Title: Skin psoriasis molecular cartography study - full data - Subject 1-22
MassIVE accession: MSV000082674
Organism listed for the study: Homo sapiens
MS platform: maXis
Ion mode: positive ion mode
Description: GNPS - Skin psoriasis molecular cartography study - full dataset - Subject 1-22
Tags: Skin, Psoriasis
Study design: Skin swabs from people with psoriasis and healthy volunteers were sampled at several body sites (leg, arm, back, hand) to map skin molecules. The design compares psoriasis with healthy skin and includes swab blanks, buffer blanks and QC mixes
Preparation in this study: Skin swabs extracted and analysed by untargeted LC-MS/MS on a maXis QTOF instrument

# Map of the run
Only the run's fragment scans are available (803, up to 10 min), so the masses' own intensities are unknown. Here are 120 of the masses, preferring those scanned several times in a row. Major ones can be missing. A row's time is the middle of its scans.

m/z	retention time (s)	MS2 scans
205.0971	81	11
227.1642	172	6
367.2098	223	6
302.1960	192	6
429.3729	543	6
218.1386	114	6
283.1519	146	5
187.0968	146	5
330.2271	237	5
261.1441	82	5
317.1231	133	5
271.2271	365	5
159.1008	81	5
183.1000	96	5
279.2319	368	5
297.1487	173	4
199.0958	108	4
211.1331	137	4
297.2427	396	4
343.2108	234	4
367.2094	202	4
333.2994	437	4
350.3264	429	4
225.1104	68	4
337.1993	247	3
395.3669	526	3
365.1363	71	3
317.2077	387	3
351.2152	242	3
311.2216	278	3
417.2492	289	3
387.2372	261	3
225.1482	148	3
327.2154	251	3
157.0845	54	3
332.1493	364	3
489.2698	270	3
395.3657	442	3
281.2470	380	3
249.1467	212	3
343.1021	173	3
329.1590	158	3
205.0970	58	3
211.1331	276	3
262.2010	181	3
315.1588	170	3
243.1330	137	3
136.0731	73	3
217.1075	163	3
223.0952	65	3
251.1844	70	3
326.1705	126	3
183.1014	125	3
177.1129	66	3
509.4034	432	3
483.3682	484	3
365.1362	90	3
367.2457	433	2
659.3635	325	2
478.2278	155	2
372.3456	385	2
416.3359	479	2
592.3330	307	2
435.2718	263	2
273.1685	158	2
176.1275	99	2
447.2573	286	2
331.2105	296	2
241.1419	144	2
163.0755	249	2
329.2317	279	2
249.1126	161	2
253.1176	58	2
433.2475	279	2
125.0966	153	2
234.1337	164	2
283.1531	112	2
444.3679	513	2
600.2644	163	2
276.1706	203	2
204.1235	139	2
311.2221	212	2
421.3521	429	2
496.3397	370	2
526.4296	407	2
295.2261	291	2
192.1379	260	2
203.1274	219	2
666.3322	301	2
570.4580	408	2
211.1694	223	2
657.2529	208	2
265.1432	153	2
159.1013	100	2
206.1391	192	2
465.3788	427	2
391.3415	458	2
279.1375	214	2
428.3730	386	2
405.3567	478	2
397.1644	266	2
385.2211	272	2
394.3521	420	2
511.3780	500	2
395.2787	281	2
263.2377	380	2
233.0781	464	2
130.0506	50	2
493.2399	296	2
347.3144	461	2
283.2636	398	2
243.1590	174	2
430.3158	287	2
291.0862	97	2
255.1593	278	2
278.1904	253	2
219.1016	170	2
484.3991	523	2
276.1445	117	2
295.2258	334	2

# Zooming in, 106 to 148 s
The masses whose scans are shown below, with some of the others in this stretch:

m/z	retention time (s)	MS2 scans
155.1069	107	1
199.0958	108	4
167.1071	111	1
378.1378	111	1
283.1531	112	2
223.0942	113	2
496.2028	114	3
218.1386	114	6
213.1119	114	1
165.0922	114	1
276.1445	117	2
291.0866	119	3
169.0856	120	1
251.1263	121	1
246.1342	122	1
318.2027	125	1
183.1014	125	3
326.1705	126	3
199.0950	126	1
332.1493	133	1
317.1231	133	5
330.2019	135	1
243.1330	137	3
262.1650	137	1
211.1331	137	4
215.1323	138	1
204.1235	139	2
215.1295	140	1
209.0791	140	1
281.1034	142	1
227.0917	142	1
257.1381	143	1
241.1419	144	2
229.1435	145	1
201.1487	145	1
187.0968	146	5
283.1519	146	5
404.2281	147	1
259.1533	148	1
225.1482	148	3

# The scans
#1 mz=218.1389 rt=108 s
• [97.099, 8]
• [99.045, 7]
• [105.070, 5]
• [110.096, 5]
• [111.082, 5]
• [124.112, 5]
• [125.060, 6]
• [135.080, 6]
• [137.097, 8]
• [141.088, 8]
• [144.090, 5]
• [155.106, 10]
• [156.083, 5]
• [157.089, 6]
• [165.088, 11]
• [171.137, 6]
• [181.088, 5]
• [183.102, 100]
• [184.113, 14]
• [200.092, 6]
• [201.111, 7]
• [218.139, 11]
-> Ion formula C10H20NO4+; adduct and structure open. (p = 0.97).
Fragment ions: 99.045 = C5H7O2+ | 105.070 = C8H9+ | 110.096 = C7H12N+ | 124.112 = C8H14N+ | 125.060 = C7H9O2+ | 135.080 = C9H11O+ | 137.097 = C9H13O+ | 155.106 = C9H15O2+ | 183.102 = C10H15O3+ | 201.111 = C10H17O4+ | 218.139 = C10H20NO4+ precursor

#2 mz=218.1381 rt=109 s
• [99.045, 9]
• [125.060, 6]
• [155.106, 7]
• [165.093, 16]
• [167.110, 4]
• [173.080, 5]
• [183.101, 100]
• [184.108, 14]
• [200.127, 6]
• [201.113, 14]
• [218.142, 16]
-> C10H20NO4+; most likely C10H16O4 as [M+NH4]+. No structure assigned. (p = 0.93).
Candidates for C10H16O4 [M+NH4]+, with the chance of each: 6,9-dioxo-decanoic acid, CC(=O)CCC(=O)CCCCC(=O)O, p=0.32 | 2-[1-(carboxymethyl)cyclohexyl]acetic acid, O=C(O)CC1(CC(=O)O)CCCCC1, p=0.05 | something else, p=0.63
Fragment ions: 125.060 = C7H9O2+ | 155.106 = C9H15O2+ | 173.080 = C8H13O4+ | 183.101 = C10H15O3+ | 200.127 = C10H18NO3+ | 201.113 = C10H17O4+

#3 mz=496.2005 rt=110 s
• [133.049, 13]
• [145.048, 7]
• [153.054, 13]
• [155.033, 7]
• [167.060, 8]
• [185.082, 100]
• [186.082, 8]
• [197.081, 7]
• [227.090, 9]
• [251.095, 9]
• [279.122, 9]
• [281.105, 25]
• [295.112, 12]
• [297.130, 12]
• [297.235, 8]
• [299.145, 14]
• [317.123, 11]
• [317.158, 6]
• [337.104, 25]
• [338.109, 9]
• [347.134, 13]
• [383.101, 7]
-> Ion formula C20H34NO13+; adduct and structure open. (p = 0.96).
Fragment ions: 133.049 = C5H9O4+ | 145.048 = C6H9O4+ | 153.054 = C8H9O3+ | 155.033 = C7H7O4+ | 185.082 = C12H11NO+• | 197.081 = C10H13O4+ | 227.090 = C11H15O5+ | 317.123 = C14H21O8+ | 317.158 = C15H25O7+ | 347.134 = C15H23O9+

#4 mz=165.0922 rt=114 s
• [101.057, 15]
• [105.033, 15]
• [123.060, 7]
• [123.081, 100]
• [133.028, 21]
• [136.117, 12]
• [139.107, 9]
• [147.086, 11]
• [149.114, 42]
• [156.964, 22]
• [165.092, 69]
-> Tentative composition C10H13O2+. This scan alone may not settle the call.

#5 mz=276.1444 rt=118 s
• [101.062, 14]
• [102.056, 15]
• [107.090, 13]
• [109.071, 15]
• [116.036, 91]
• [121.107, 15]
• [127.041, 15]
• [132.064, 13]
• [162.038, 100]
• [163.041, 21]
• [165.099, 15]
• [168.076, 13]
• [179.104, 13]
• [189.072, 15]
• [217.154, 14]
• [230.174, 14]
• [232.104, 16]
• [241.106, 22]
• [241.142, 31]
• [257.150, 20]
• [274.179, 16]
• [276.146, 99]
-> Low-mass fragments fit 102.056 C4H8NO2+.

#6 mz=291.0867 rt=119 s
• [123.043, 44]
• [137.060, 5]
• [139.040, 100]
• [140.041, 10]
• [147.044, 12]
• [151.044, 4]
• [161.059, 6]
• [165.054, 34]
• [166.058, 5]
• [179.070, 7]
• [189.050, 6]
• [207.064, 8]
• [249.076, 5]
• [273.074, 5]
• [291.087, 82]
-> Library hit: epicatechin; C15H14O6; [M+H]+; c1(C2Oc3cc(O)cc(O)c3CC2O)ccc(O)c(O)c1. Could also be 3`,4,4`,5,7-Pentahydroxyflavan (Oc1cc(O)c2c(c1)OC(c1ccc(O)c(O)c1)CC2O).
Fragment ions: 123.043 = C7H7O2+ | 137.060 = C8H9O2+ | 139.040 = C7H7O3+ | 147.044 = C9H7O2+ | 161.059 = C10H9O2+ | 165.054 = C9H9O3+ | 179.070 = C10H11O3+ | 207.064 = C11H11O4+ | 249.076 = C13H13O5+ | 273.074 = C15H13O5+ | 291.087 = C15H15O6+ precursor

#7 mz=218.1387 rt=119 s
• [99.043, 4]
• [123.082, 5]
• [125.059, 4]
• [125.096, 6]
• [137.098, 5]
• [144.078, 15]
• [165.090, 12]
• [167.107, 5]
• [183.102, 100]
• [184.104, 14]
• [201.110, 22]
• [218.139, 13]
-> C10H20NO4+; most likely C10H16O4 as [M+NH4]+. No structure assigned. (p = 0.95).
Candidates for C10H16O4 [M+NH4]+, with the chance of each: 6,9-dioxo-decanoic acid, CC(=O)CCC(=O)CCCCC(=O)O, p=0.32 | 2-[1-(carboxymethyl)cyclohexyl]acetic acid, O=C(O)CC1(CC(=O)O)CCCCC1, p=0.05 | something else, p=0.63
Fragment ions: 123.082 = C8H11O+ | 125.059 = C7H9O2+ | 125.096 = C8H13O+ | 165.090 = C10H13O2+ | 183.102 = C10H15O3+ | 218.139 = C10H20NO4+ precursor

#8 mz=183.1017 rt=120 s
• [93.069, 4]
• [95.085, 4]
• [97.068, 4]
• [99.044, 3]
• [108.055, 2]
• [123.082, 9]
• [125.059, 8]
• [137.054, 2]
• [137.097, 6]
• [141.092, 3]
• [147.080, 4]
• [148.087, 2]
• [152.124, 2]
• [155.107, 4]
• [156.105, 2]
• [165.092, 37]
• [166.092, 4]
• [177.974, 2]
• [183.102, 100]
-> C10H15O3+; most likely C10H14O3 as [M+H]+. No structure assigned. (p = 0.92).
Fragment ions: 93.069 = C7H9+ | 95.085 = C7H11+ | 99.044 = C5H7O2+ | 125.059 = C7H9O2+ | 137.097 = C9H13O+ | 147.080 = C10H11O+ | 155.107 = C9H15O2+ | 165.092 = C10H13O2+ | 183.102 = C10H15O3+ precursor

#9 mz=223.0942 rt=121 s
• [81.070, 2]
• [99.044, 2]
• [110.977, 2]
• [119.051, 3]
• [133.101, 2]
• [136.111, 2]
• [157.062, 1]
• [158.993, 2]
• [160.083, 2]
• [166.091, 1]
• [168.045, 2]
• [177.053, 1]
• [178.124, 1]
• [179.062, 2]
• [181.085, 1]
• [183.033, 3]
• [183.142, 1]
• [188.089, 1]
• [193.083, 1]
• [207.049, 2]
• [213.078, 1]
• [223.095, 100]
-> Appears at about the same time as scan 2, and together they fit one molecule, C10H16O4, as [M+NH4]+ there and [M+Na]+ here. That would make the ion C10H16NaO4+.

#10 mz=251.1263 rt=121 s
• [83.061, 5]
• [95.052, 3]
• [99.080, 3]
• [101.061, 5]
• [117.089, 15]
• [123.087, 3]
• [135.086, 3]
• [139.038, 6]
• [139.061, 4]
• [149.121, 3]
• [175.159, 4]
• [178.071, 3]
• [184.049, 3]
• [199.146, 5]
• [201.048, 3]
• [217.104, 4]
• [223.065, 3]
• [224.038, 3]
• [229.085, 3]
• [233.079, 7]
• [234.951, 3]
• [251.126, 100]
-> Tentative composition C12H20NaO4+. This scan alone may not settle the call.

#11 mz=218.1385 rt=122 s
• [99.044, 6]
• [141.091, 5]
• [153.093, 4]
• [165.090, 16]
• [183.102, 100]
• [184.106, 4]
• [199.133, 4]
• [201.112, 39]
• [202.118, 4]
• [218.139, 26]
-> Ion formula C10H20NO4+; adduct and structure open. (p = 1.00).
Fragment ions: 99.044 = C5H7O2+ | 141.091 = C8H13O2+ | 165.090 = C10H13O2+ | 183.102 = C10H15O3+ | 201.112 = C10H17O4+ | 218.139 = C10H20NO4+ precursor

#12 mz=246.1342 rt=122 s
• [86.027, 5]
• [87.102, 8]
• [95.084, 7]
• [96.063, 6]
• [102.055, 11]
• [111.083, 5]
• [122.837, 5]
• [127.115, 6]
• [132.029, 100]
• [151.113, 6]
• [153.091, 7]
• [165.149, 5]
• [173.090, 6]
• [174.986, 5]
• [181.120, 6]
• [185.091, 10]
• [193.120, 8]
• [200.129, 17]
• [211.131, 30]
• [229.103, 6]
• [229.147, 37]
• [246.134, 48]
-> C11H20NO5+; most likely C11H19NO5 as [M+H]+. No structure assigned. This scan alone may not settle the call. (p = 0.74).
Fragment ions: 102.055 = C4H8NO2+ | 132.029 = C4H6NO4+ | 151.113 = C10H15O+ | 153.091 = C9H13O2+ | 200.129 = C10H18NO3+ | 246.134 = C11H20NO5+ precursor

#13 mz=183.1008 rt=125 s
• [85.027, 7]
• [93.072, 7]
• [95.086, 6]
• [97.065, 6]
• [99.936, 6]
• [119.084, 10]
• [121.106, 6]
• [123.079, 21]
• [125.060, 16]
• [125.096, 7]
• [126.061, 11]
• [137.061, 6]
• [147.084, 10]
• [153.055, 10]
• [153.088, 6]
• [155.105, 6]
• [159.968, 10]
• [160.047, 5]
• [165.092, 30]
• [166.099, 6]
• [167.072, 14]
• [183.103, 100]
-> Ion formula C10H15O3+; adduct and structure open. (p = 0.99).
Fragment ions: 95.086 = C7H11+ | 97.065 = C6H9O+ | 123.079 = C8H11O+ | 125.060 = C7H9O2+ | 125.096 = C8H13O+ | 137.061 = C8H9O2+ | 153.055 = C8H9O3+ | 165.092 = C10H13O2+ | 166.099 = C10H14O2+• | 183.103 = C10H15O3+ precursor

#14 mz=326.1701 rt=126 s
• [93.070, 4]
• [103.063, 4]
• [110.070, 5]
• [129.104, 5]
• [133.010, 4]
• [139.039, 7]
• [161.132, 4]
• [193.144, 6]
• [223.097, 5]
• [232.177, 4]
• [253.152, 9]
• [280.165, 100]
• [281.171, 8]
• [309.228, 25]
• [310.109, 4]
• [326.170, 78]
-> C15H24N3O5+; most likely C15H23N3O5 as [M+H]+. No structure assigned. This scan alone may not settle the call. (p = 0.76).
Candidates for C15H23N3O5 [M+H]+, with the chance of each: O=C(O)CCCCCCCC(=O)NC(Cc1cnc[nH]1)C(=O)O (in silico), p=0.14 | something else, p=0.86
Fragment ions: 93.070 = C7H9+ | 139.039 = C7H7O3+ | 161.132 = C12H17+ | 193.144 = C9H21O4+ | 223.097 = C12H15O4+ | 280.165 = C14H22N3O3+ | 326.170 = C15H24N3O5+ precursor

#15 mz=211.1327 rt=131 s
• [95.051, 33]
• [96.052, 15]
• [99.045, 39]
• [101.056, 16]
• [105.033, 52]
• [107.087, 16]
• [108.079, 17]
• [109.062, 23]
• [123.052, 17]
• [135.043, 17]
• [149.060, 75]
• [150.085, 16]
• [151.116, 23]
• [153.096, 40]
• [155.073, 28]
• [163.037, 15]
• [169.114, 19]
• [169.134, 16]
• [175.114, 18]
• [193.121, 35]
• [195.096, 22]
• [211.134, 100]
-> Ion formula C12H19O3+; adduct and structure open.

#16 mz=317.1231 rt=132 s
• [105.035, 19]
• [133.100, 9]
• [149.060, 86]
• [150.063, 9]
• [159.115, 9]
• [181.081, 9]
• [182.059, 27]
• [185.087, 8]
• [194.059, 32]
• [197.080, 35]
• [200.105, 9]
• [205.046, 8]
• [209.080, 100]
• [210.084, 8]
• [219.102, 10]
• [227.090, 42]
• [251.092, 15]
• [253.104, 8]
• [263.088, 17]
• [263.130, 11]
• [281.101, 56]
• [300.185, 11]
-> Ion formula C14H21O8+; adduct and structure open. Possibly formed in the source. (p = 0.98).
Fragment ions: 105.035 = C7H5O+ | 149.060 = C9H9O2+ | 194.059 = C10H10O4+• | 197.080 = C10H13O4+ | 209.080 = C11H13O4+ | 219.102 = C13H15O3+ | 227.090 = C11H15O5+ | 251.092 = C13H15O5+ | 281.101 = C14H17O6+

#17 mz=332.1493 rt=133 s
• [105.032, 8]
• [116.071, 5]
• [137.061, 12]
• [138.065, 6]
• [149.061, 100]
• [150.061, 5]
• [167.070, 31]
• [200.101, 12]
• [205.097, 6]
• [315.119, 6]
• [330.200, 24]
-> Ion formula C18H22NO5+; adduct and structure open. Much of the strong signal is not assigned to this ion.

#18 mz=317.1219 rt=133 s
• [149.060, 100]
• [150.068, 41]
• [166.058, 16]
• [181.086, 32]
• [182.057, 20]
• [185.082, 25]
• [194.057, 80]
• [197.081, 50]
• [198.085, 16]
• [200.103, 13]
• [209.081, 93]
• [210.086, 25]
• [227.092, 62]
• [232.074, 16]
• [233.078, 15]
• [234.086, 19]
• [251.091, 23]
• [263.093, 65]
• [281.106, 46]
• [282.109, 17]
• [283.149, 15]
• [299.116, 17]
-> Ion formula C14H21O8+; adduct and structure open. Possibly formed in the source. (p = 0.98).
Fragment ions: 149.060 = C9H9O2+ | 150.068 = C9H10O2+• | 181.086 = C10H13O3+ | 182.057 = C9H10O4+• | 185.082 = C9H13O4+ | 194.057 = C10H10O4+• | 197.081 = C10H13O4+ | 209.081 = C11H13O4+ | 227.092 = C11H15O5+ | 232.074 = C13H12O4+• | 251.091 = C13H15O5+ | 263.093 = C14H15O5+

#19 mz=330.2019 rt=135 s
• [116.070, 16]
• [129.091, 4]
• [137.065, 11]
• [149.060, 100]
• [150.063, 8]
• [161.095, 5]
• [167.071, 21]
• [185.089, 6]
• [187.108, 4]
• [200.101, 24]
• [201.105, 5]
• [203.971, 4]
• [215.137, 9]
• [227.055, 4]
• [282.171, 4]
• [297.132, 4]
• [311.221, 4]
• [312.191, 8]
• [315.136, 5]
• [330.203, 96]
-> Candidate ion formulas, none certain: C15H28N3O5+ 0.52. Top candidate: [M+H]+ of C15H27N3O5. Assuming C15H28N3O5+: fragment formulas: 312.191 C15H26N3O4+, 187.108 C8H15N2O3+, 167.071 C9H11O3+, 161.095 C11H13O+, 149.060 C9H9O2+, 129.091 C7H13O2+, 116.070 C5H10NO2+.

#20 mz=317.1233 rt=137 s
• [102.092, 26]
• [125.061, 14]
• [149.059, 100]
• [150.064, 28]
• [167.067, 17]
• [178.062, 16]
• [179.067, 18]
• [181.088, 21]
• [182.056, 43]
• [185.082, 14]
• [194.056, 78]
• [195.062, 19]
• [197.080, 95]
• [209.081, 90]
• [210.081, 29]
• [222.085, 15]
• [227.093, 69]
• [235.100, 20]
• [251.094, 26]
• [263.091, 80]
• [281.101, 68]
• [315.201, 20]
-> Ion formula C14H21O8+; adduct and structure open. Possibly formed in the source. (p = 0.98).
Fragment ions: 125.061 = C7H9O2+ | 149.059 = C9H9O2+ | 178.062 = C10H10O3+• | 182.056 = C9H10O4+• | 185.082 = C9H13O4+ | 194.056 = C10H10O4+• | 197.080 = C10H13O4+ | 209.081 = C11H13O4+ | 263.091 = C14H15O5+ | 281.101 = C14H17O6+

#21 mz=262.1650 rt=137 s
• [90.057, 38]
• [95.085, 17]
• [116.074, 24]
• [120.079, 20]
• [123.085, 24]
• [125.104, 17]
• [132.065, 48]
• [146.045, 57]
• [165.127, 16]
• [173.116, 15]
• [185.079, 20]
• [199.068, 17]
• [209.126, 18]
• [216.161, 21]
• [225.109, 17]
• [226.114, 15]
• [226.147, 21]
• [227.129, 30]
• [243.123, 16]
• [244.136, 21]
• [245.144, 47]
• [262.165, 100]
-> Tentative composition C12H24NO5+.

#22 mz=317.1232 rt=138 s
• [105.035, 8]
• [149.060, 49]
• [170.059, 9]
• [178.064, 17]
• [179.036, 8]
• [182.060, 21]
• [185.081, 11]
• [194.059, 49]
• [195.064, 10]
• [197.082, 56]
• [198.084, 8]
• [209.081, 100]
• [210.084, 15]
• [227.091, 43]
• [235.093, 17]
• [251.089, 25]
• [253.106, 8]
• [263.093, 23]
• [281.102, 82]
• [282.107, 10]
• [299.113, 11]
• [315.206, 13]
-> Ion formula C14H21O8+; adduct and structure open. Possibly formed in the source. (p = 0.98).
Fragment ions: 149.060 = C9H9O2+ | 185.081 = C9H13O4+ | 194.059 = C10H10O4+• | 209.081 = C11H13O4+ | 227.091 = C11H15O5+ | 253.106 = C13H17O5+ | 281.102 = C14H17O6+ | 299.113 = C14H19O7+

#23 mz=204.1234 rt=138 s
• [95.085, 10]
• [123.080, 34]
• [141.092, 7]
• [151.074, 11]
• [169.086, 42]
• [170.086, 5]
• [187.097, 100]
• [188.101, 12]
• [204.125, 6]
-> C9H18NO4+; most likely C9H14O4 as [M+NH4]+. No structure assigned. (p = 0.95).
Candidates for C9H14O4 [M+NH4]+, with the chance of each: 5-(2-Methylpropyl)tetrahydro-2-oxo-3-furancarboxylic acid, CC(C)CC1CC(C(=O)O)C(=O)O1, p=0.12 | 5-Butyltetrahydro-2-oxo-3-furancarboxylic acid, CCCCC1CC(C(=O)O)C(=O)O1, p=0.05 | 3-(Carboxymethyl)-2,2-dimethylcyclobutanecarboxylic acid, CC1(C)C(CC(=O)O)CC1C(=O)O, p=0.03 | 4-butyl-5-oxooxolane-2-carboxylic acid, CCCCC1CC(C(=O)O)OC1=O, p=0.03 | something else, p=0.77
Fragment ions: 95.085 = C7H11+ | 123.080 = C8H11O+ | 141.092 = C8H13O2+ | 169.086 = C9H13O3+ | 187.097 = C9H15O4+ | 204.125 = C9H18NO4+ precursor

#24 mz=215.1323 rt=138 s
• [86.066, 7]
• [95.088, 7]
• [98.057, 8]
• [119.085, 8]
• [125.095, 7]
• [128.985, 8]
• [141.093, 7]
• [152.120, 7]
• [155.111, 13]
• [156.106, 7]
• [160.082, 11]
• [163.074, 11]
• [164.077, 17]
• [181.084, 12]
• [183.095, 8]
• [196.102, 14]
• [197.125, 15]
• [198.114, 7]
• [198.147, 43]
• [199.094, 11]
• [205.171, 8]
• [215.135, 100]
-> Mass differences fit C2H4O2 to 155.111.

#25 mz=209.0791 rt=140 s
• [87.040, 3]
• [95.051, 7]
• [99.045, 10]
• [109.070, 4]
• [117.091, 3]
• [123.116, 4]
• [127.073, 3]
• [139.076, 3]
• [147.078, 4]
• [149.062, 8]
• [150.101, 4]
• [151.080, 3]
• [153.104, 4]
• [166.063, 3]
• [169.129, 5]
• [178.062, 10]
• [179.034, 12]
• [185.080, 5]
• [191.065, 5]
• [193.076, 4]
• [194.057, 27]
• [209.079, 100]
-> Comes out with scan 23, and the two masses fit one molecule, C9H14O4, as [M+NH4]+ there and [M+Na]+ here. Going by this scan only: Tentative composition C11H13O4+. This scan alone may not settle the call.

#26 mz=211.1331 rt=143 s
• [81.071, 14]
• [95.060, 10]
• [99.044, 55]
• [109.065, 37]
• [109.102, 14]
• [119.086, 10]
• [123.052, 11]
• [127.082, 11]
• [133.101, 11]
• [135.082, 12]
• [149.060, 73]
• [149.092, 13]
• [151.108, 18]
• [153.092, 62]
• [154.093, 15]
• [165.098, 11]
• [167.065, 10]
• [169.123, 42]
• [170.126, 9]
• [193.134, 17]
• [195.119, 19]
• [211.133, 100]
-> Ion formula C12H19O3+; adduct and structure open. (p = 0.98).
Fragment ions: 81.071 = C6H9+ | 99.044 = C5H7O2+ | 109.065 = C7H9O+ | 119.086 = C9H11+ | 133.101 = C10H13+ | 149.060 = C9H9O2+ | 153.092 = C9H13O2+ | 169.123 = C10H17O2+ | 211.133 = C12H19O3+ precursor

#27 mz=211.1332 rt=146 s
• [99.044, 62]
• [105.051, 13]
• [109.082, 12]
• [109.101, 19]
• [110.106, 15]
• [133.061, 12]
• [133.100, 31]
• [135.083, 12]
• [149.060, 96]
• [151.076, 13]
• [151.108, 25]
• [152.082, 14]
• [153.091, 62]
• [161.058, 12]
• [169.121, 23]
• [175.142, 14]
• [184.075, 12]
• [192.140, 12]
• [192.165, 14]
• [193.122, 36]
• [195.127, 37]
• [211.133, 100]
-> Ion formula C12H19O3+; adduct and structure open. (p = 0.99).
Fragment ions: 99.044 = C5H7O2+ | 109.101 = C8H13+ | 133.100 = C10H13+ | 149.060 = C9H9O2+ | 151.076 = C9H11O2+ | 152.082 = C9H12O2+• | 153.091 = C9H13O2+ | 193.122 = C12H17O2+ | 211.133 = C12H19O3+ precursor

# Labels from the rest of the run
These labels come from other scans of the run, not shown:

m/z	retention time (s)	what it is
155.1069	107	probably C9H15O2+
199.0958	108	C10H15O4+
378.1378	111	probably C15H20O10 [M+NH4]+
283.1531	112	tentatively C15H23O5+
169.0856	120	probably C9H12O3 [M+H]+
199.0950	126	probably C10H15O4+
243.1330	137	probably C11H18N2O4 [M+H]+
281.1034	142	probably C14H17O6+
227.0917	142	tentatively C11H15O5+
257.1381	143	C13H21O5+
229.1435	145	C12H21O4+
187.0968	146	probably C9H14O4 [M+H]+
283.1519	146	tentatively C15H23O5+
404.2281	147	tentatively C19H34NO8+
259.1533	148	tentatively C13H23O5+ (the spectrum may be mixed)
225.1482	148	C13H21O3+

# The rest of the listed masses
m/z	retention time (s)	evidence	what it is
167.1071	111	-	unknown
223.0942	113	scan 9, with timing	probably [M+Na]+ of the molecule that gives 218.1386 (C10H16O4)
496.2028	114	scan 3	C20H34NO13+
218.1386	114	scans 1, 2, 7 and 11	probably C10H16O4 [M+NH4]+
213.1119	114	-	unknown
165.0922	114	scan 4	tentatively C10H13O2+
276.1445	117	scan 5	unknown
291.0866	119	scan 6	putatively epicatechin or an isomer, C15H14O6 [M+H]+
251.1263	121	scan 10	tentatively C12H20NaO4+
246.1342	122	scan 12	probably C11H19NO5 [M+H]+
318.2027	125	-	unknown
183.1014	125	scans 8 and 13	probably C10H14O3 [M+H]+
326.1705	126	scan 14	probably C15H23N3O5 [M+H]+
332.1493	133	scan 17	probably C18H22NO5+ (the spectrum may be mixed)
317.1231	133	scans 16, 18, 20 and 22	C14H21O8+
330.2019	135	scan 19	unknown
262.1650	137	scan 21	tentatively C12H24NO5+
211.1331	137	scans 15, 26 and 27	probably C12H19O3+
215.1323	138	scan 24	unknown
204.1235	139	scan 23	probably C9H14O4 [M+NH4]+
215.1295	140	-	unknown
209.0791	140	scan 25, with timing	tentatively C11H13O4+, though it may just be [M+Na]+ of the molecule that gives 204.1235 (C9H14O4)
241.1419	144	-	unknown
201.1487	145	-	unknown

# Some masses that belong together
- At 114 s, 2 masses probably come from one molecule, C10H16O4: 218.1386 [M+NH4]+ and 223.0942 [M+Na]+.